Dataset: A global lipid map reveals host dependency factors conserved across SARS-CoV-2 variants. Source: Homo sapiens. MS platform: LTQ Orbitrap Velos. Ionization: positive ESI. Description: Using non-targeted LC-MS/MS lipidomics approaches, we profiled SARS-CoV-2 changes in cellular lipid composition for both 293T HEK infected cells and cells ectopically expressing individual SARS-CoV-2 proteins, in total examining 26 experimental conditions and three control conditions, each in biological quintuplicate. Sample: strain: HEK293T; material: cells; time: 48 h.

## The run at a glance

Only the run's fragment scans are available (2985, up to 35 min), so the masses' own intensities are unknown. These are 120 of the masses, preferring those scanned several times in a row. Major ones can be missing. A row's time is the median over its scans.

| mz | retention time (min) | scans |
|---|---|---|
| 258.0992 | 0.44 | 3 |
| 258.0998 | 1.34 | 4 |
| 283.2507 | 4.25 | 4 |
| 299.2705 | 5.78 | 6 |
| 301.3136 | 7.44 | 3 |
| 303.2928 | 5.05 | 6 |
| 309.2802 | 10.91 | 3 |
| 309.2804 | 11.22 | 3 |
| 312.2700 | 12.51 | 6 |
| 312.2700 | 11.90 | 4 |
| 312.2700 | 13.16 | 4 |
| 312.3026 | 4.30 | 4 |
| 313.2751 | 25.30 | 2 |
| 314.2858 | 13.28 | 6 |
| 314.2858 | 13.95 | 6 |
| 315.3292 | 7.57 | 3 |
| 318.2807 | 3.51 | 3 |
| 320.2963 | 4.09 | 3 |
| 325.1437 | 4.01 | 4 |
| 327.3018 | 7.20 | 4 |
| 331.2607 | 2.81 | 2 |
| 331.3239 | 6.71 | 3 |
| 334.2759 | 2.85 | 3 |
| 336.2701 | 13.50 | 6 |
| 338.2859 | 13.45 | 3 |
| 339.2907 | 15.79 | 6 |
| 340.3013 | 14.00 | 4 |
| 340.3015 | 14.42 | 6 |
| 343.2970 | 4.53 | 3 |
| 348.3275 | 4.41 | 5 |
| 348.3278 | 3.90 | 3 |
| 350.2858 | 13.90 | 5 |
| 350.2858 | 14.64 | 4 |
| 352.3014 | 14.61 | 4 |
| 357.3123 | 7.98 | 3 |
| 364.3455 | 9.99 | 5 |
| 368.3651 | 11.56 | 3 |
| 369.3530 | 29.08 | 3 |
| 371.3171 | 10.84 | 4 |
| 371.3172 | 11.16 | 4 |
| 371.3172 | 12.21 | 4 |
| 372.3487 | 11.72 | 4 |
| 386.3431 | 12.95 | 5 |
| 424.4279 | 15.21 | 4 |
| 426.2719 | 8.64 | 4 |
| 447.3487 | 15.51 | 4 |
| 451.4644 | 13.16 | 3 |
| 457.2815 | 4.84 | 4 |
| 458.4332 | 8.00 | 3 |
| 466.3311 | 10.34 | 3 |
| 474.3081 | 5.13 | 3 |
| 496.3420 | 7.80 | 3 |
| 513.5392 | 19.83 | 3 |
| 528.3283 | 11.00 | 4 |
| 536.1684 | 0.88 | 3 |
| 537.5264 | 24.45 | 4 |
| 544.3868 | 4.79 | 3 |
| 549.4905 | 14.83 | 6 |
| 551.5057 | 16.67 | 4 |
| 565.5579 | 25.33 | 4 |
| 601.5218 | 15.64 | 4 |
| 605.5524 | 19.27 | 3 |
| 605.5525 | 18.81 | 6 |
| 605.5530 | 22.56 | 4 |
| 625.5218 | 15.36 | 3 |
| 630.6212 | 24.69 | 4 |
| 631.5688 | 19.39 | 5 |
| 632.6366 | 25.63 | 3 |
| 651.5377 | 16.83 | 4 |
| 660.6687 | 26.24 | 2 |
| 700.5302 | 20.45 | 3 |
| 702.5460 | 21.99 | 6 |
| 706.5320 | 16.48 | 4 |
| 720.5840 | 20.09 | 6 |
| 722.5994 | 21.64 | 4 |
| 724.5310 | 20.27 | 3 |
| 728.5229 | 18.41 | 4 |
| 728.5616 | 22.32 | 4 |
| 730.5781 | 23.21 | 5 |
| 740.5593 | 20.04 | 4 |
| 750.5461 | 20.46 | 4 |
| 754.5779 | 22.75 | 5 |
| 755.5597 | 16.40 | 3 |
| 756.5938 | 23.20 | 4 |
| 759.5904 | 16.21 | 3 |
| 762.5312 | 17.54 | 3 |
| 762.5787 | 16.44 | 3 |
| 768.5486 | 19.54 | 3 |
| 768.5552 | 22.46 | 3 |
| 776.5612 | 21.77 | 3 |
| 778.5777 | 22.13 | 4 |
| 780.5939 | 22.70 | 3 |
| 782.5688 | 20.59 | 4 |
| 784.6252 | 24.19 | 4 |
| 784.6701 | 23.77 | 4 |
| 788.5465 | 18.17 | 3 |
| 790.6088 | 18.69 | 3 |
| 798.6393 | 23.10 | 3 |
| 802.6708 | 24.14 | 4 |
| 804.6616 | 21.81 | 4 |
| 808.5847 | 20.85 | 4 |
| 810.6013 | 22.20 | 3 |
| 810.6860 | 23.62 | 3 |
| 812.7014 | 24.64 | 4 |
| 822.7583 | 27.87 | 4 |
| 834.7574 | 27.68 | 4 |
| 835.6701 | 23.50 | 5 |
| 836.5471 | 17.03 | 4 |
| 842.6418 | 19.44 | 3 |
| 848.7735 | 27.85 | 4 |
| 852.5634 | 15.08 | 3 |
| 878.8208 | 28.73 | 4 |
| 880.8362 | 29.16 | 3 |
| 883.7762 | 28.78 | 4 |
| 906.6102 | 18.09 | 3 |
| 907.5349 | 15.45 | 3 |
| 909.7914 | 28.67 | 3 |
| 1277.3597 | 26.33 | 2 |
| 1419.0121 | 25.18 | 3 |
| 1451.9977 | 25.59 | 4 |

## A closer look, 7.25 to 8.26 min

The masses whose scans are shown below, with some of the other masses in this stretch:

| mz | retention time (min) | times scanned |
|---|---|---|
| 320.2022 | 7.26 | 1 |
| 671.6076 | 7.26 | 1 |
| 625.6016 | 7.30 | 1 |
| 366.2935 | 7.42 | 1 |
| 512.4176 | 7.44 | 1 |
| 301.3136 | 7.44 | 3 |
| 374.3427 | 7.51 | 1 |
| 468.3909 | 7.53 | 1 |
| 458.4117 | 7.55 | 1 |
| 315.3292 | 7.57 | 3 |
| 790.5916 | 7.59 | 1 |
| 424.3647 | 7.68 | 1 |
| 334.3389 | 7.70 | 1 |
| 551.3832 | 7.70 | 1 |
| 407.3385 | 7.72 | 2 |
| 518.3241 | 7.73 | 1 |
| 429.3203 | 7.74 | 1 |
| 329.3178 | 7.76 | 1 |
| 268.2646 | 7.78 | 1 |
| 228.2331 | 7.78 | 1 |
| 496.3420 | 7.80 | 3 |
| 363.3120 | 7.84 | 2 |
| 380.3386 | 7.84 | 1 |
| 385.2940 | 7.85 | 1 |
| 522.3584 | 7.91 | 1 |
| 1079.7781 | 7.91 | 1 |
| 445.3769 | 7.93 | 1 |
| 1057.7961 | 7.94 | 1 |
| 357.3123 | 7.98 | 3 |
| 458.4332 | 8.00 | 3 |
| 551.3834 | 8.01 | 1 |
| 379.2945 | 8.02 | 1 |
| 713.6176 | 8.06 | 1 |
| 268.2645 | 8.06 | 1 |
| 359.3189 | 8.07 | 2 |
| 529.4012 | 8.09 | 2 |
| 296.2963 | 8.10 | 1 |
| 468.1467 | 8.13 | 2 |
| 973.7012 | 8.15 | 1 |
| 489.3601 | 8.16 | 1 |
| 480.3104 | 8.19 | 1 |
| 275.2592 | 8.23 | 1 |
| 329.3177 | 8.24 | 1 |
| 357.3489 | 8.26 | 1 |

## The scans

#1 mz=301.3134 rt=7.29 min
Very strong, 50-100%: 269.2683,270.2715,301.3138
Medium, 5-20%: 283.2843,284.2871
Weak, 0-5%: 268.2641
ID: Mass differences fit NH3 to 284.2871, CH5N to 270.2715.

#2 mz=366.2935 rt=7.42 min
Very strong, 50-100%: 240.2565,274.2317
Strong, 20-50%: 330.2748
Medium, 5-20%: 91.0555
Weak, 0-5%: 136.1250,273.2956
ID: Ion C23H41ClN+, likely [M]+ of C23H41ClN; structure open. Likely class: Benzene and substituted derivatives. A better scan would help confirm this.
Peak assignments: 91.0555 C7H7+ | 274.2317 C16H33ClN+
Possible structures for C23H41ClN [M]+ (probability): 0.10 CCCCCCCCCCCCCC(Cl)[N+](C)(C)Cc1ccccc1 (in silico) | 0.03 CCCCCCCCCCCCC(Cl)C[N+](C)(C)Cc1ccccc1 (in silico) | 0.87 other

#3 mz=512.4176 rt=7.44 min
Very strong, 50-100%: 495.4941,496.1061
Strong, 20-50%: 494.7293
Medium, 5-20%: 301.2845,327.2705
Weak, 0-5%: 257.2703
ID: Composition C26H58NO8+; not identified further. A better scan would help confirm this. Some main peaks are unassigned, so the spectrum may be mixed.

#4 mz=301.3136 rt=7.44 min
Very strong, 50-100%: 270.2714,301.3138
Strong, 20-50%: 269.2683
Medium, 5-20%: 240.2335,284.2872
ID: Mass differences fit NH3 to 284.2872, CH5N to 270.2714.

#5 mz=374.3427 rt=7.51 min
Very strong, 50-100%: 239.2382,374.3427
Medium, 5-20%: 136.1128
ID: Ion C25H44NO+, likely [M]+ of C25H44NO; structure open. Likely class: Benzene and substituted derivatives.
Peak assignments: 136.1128 C9H14N+ | 239.2382 C16H31O+ | 374.3427 C25H44NO+ precursor
Possible structures for C25H44NO [M]+ (probability): 0.15 CCCCCCCCCCCC(=O)CCCC[N+](C)(C)Cc1ccccc1 (in silico) | 0.06 CCCCCCCCCCCCC(=O)CCC[N+](C)(C)Cc1ccccc1 (in silico) | 0.79 other

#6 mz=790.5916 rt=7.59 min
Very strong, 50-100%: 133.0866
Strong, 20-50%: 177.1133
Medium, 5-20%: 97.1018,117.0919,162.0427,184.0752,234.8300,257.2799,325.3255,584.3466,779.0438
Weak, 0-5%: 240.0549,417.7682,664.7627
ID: Ion C39H84NO14+, likely [M+NH4]+ of C39H80O14; structure open. A better scan would help confirm this.
Peak assignments: 97.1018 C7H13+ | 117.0919 C6H13O2+ | 133.0866 C6H13O3+ | 177.1133 C8H17O4+
Possible structures for C39H80O14 [M+NH4]+ (probability): 0.21 CCCCCCCCCCCCCOCCOCCOCCOCCOCCOCCOCCOCCOCCOCCOCCOCCOCCO | 0.08 CC(C)CCCCCCCCCCOCCOCCOCCOCCOCCOCCOCCOCCOCCOCCOCCOCCOCCO | 0.71 other

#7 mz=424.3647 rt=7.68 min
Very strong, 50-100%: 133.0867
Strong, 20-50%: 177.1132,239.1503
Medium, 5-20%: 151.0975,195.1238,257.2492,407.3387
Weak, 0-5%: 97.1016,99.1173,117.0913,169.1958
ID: [M+NH4]+ of C22H46O6; probably Laureth-5, CCCCCCCCCCCCOCCOCCOCCOCCOCCO or a near isomer. Likely class: Organooxygen compounds.
Peak assignments: 97.1016 C7H13+ | 151.0975 C6H15O4+ | 195.1238 C8H19O5+ | 239.1503 C10H23O6+ | 407.3387 C22H47O6+

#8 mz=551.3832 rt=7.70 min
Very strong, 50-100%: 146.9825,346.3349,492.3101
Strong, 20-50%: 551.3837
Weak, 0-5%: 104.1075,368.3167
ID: Tentative composition C32H52N2NaO4+. Another ion of the same compound would help confirm this.
Peak assignments: 104.1075 C5H14NO+ | 346.3349 C23H42N2+• | 368.3167 C22H42NO3+ | 492.3101 C29H43NNaO4+ | 551.3837 C32H52N2NaO4+ precursor

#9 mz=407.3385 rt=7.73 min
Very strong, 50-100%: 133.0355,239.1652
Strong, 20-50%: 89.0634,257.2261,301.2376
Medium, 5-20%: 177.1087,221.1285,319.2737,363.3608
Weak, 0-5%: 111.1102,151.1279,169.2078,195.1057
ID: Elutes with scan 7, and together they fit one molecule, C22H46O6, as [M+NH4]+ there and [M+H]+ here. The ion is then C22H47O6+.

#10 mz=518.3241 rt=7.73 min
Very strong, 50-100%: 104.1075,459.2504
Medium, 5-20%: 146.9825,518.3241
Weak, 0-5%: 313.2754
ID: Probably LPC 16:0, C24H50NO7P, as [M+Na]+.
Peak assignments: 104.1075 C5H14NO+ | 146.9825 C2H5NaO4P+ | 313.2754 C19H37O3+ | 459.2504 C21H41NaO7P+ | 518.3241 C24H50NNaO7P+ precursor

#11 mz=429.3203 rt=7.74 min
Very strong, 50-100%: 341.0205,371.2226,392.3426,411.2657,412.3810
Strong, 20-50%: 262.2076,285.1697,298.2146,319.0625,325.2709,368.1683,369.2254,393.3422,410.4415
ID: Comes out with scan 7, and together they fit one molecule, C22H46O6, as [M+NH4]+ there and [M+Na]+ here. That would make the ion C22H46NaO6+.

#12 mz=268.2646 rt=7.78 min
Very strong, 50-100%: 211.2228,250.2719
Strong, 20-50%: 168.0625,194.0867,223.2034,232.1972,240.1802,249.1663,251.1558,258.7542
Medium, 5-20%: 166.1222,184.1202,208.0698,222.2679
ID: Tentative composition C17H34NO+. A better scan would help confirm this. Some main peaks are unassigned, so the spectrum may be mixed.

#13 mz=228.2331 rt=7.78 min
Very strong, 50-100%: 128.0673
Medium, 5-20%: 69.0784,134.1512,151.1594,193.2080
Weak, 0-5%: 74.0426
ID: Tentative composition C14H30NO+. Some main peaks are unassigned, so the spectrum may be mixed.

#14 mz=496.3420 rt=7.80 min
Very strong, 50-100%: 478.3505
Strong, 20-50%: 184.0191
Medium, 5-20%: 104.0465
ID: Appears at about the same time as scan 10, and together they fit one molecule, C24H50NO7P, as [M+Na]+ there and [M+H]+ here. So this ion is probably C24H51NO7P+.

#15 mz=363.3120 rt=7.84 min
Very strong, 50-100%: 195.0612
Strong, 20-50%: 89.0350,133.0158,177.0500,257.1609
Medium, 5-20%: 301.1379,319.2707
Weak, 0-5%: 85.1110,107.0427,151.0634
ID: Tentative composition C20H43O5+. A better scan would help confirm this. Some main peaks are unassigned, so the spectrum may be mixed.

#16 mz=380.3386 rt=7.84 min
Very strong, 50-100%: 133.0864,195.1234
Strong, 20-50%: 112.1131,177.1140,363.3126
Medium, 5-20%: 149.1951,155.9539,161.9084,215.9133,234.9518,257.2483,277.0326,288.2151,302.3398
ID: Composition C20H46NO5+; not identified further. Likely class: Organooxygen compounds.
Peak assignments: 195.1234 C8H19O5+ | 363.3126 C20H43O5+

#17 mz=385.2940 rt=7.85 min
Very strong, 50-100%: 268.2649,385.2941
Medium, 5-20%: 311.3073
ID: Composition C20H42NaO5+; not identified further. Another ion of the same compound would help confirm this.

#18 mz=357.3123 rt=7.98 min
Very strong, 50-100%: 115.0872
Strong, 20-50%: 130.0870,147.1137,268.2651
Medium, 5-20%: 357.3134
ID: Ion C20H41N2O3+, likely [M+H]+ of C20H40N2O3; structure open. Likely class: Carboxylic acids and derivatives.
Peak assignments: 115.0872 C5H11N2O+ | 130.0870 C6H12NO2+ | 147.1137 C6H15N2O2+ | 268.2651 C17H34NO+ | 357.3134 C20H41N2O3+ precursor
Possible structures for C20H40N2O3 [M+H]+ (probability): 0.24 N6-myristoyl lysine, CCCCCCCCCCCCCC(=O)NCCCCC(N)C(=O)O | 0.13 2,5-diaminopentanoic acid pentadecanoic acid, CCCCCCCCCCCCCCC(=O)NC(CCCN)C(=O)O | 0.13 Lys-C14:0, CCCCCCCCCCCCCC(=O)NC(CCCCN)C(=O)O | 0.50 other

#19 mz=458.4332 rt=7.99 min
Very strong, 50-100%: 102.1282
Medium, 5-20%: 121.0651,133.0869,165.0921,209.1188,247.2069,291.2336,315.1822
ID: Candidate ion formulas, none certain: C26H56N3O3+ 0.23. Fragments with one fitting formula: 165.0921 C10H13O2+, 133.0869 C6H13O3+, 121.0651 C8H9O+, 102.1282 C6H16N+.

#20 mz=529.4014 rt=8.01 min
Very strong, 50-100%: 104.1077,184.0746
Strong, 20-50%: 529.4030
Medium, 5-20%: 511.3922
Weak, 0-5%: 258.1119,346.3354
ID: Mass differences fit H2O to 511.3922. Fragments with one fitting formula: 104.1077 C5H14NO+. Commonly read as 104.1077 (choline), though other structures fit.

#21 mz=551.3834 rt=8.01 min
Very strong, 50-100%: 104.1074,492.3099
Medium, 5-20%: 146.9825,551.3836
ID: Mass differences fit C3H9N to 492.3099. Fragments with one fitting formula: 104.1074 C5H14NO+. Commonly read as 104.1074 (choline), though other structures fit.

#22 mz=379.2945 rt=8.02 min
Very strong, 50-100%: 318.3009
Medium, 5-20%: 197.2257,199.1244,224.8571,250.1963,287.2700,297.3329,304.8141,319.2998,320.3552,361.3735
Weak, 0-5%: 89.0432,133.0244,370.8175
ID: Comes out with scan 18, and the two masses fit one molecule, C20H40N2O3, as [M+H]+ there and [M+Na]+ here. [M+Na]+ of C20H40N2O3; a weak lead is 4-amino-2-(hexadecanoylamino)butanoic acid, CCCCCCCCCCCCCCCC(=O)NC(CCN)C(=O)O or something close to it. Likely class: Carboxylic acids and derivatives. Another ion of the same compound would help confirm this.
Peak assignments: 287.2700 C16H35N2O2+

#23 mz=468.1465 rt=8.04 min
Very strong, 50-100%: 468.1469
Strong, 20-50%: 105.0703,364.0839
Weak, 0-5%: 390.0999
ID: Tentative composition C29H26NOS2+.
Peak assignments: 105.0703 C8H9+ | 364.0839 C21H18NOS2+ | 390.0999 C23H20NOS2+ | 468.1469 C29H26NOS2+ precursor

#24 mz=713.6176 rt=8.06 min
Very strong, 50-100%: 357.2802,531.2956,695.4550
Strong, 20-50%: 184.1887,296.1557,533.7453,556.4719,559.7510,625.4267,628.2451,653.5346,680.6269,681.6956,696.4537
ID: Tentative composition C40H81N4O6+. Another ion of the same compound would help confirm this. Some main peaks are unassigned, so the spectrum may be mixed.

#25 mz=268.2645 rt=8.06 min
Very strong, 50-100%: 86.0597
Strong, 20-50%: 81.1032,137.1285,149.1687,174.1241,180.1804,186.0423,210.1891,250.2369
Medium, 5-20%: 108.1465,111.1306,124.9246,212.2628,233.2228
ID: Tentative composition C17H34NO+. Some main peaks are unassigned, so the spectrum may be mixed.

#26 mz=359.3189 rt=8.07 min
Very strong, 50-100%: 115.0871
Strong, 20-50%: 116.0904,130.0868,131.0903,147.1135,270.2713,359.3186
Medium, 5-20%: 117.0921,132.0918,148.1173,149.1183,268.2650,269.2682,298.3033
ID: Tentative composition C20H41N2O3+. The selected precursor is its M+2 isotope peak.

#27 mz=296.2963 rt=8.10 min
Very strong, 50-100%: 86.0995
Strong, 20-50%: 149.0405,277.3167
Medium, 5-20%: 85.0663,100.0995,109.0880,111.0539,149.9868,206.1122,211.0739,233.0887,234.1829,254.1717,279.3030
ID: Tentative composition C19H38NO+. A better scan would help confirm this. Some main peaks are unassigned, so the spectrum may be mixed.

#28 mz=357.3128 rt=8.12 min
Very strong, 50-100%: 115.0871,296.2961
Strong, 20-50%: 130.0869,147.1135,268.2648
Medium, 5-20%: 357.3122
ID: Comes out with scan 22, and the two masses fit one molecule, C20H40N2O3, as [M+Na]+ there and [M+H]+ here. So this ion is probably C20H41N2O3+.
Peak assignments: 115.0871 C5H11N2O+ | 130.0869 C6H12NO2+ | 147.1135 C6H15N2O2+ | 268.2648 C17H34NO+ | 296.2961 C19H38NO+ | 357.3122 C20H41N2O3+ precursor
Possible structures for C20H40N2O3 [M+H]+ (probability): 0.24 N6-myristoyl lysine, CCCCCCCCCCCCCC(=O)NCCCCC(N)C(=O)O | 0.13 2,5-diaminopentanoic acid pentadecanoic acid, CCCCCCCCCCCCCCC(=O)NC(CCCN)C(=O)O | 0.13 Lys-C14:0, CCCCCCCCCCCCCC(=O)NC(CCCCN)C(=O)O | 0.50 other

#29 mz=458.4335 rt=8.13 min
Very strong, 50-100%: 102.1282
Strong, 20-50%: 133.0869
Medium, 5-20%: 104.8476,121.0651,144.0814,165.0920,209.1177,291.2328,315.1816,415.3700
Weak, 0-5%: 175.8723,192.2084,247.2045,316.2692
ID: Candidate ion formulas, none certain: C26H56N3O3+ 0.31. Fragments with one fitting formula: 165.0920 C10H13O2+, 144.0814 C10H10N+, 133.0869 C6H13O3+, 121.0651 C8H9O+, 102.1282 C6H16N+. Commonly read as 133.0869 (polyethylene glycol unit), though other structures fit.

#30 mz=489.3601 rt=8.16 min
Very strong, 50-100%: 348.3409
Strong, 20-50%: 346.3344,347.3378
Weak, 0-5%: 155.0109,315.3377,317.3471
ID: Composition C30H49O5+; not identified further. A better scan would help confirm this.
Possible structures for C30H48O5 [M+H]+ (probability): 0.11 bayogenin, CC1(C)CCC2(C(=O)O)CCC3(C)C(=CCC4C5(C)CC(O)C(O)C(C)(CO)C5CCC43C)C2C1 | 0.89 other

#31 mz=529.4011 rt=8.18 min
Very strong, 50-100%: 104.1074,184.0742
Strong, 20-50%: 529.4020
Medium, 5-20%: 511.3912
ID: Candidate ion formulas, none certain: C32H53N2O4+ 0.69. If right, neutral C32H52N2O4, [M+H]+. Assuming C32H53N2O4+: assigned product ions: 511.3912 C32H51N2O3+, 104.1074 C5H14NO+.

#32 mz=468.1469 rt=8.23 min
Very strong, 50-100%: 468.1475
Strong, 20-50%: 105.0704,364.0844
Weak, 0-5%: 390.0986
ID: Tentative composition C29H26NOS2+.
Peak assignments: 105.0704 C8H9+ | 364.0844 C21H18NOS2+ | 468.1475 C29H26NOS2+ precursor

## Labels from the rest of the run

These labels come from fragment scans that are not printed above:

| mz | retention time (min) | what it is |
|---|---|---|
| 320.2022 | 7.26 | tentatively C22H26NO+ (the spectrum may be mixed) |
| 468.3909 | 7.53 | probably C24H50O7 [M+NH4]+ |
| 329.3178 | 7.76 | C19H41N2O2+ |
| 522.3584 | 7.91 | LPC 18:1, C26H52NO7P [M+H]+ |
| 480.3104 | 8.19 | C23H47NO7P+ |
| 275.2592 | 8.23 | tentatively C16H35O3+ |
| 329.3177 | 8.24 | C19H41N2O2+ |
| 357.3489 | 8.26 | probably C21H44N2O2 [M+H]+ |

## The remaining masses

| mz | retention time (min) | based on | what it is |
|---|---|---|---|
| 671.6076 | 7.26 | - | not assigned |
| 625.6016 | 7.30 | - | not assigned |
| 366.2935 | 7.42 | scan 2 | probably C23H41ClN [M]+ |
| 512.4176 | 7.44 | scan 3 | probably C26H58NO8+ (the spectrum may be mixed) |
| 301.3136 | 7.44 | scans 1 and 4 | not assigned |
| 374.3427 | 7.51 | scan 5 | probably C25H44NO [M]+ |
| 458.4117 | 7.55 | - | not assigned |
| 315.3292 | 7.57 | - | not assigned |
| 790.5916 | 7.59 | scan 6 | probably C39H80O14 [M+NH4]+ |
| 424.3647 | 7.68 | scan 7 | likely Laureth-5 or an isomer, C22H46O6 [M+NH4]+, usually a lab contaminant |
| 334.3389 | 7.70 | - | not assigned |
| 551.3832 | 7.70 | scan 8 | tentatively C32H52N2NaO4+ |
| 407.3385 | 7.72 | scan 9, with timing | probably [M+H]+ of the molecule that gives 424.3647 (likely Laureth-5 or an isomer), usually a lab contaminant |
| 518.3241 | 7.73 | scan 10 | likely LPC 16:0, C24H50NO7P [M+Na]+ |
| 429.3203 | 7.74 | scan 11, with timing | probably [M+Na]+ of the molecule that gives 424.3647 (likely Laureth-5 or an isomer), usually a lab contaminant |
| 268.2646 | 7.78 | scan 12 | tentatively C17H34NO+ (the spectrum may be mixed) |
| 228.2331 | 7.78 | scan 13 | tentatively C14H30NO+ (the spectrum may be mixed) |
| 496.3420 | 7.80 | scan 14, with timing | probably [M+H]+ of the molecule that gives 518.3241 (likely LPC 16:0) |
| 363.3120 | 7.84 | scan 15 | tentatively C20H43O5+ (the spectrum may be mixed) |
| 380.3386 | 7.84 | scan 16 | C20H46NO5+ |
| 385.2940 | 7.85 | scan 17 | probably C20H42NaO5+ |
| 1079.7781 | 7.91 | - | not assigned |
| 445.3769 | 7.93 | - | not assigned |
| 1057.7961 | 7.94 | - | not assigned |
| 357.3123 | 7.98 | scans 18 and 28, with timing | probably [M+H]+ of the molecule that gives 379.2945 (tentatively 4-amino-2-(hexadecanoylamino)butanoic acid or an isomer) |
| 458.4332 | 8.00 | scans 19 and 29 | not assigned |
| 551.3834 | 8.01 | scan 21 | not assigned |
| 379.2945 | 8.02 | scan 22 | tentatively 4-amino-2-(hexadecanoylamino)butanoic acid or an isomer, C20H40N2O3 [M+Na]+ |
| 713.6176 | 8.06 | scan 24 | tentatively C40H81N4O6+ (the spectrum may be mixed) |
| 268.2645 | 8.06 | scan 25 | tentatively C17H34NO+ (the spectrum may be mixed) |
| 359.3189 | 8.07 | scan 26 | perhaps an isotope peak of C20H41N2O3+ |
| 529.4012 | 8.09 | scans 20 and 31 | not assigned |
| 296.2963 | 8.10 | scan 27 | tentatively C19H38NO+ (the spectrum may be mixed) |
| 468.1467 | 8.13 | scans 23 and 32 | tentatively C29H26NOS2+ |
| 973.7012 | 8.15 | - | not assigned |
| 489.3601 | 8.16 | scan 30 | probably C30H49O5+ |

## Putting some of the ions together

- At 7.68 min, 3 masses probably come from one molecule, likely Laureth-5 or an isomer (C22H46O6), usually a lab contaminant: 424.3647 [M+NH4]+, 407.3385 [M+H]+ and 429.3203 [M+Na]+.
- At 7.73 min, 2 masses probably come from one molecule, likely LPC 16:0 (C24H50NO7P): 518.3241 [M+Na]+ and 496.3420 [M+H]+.
- At 8.02 min, 2 masses probably come from one molecule, tentatively 4-amino-2-(hexadecanoylamino)butanoic acid or an isomer (C20H40N2O3): 379.2945 [M+Na]+ and 357.3123 [M+H]+.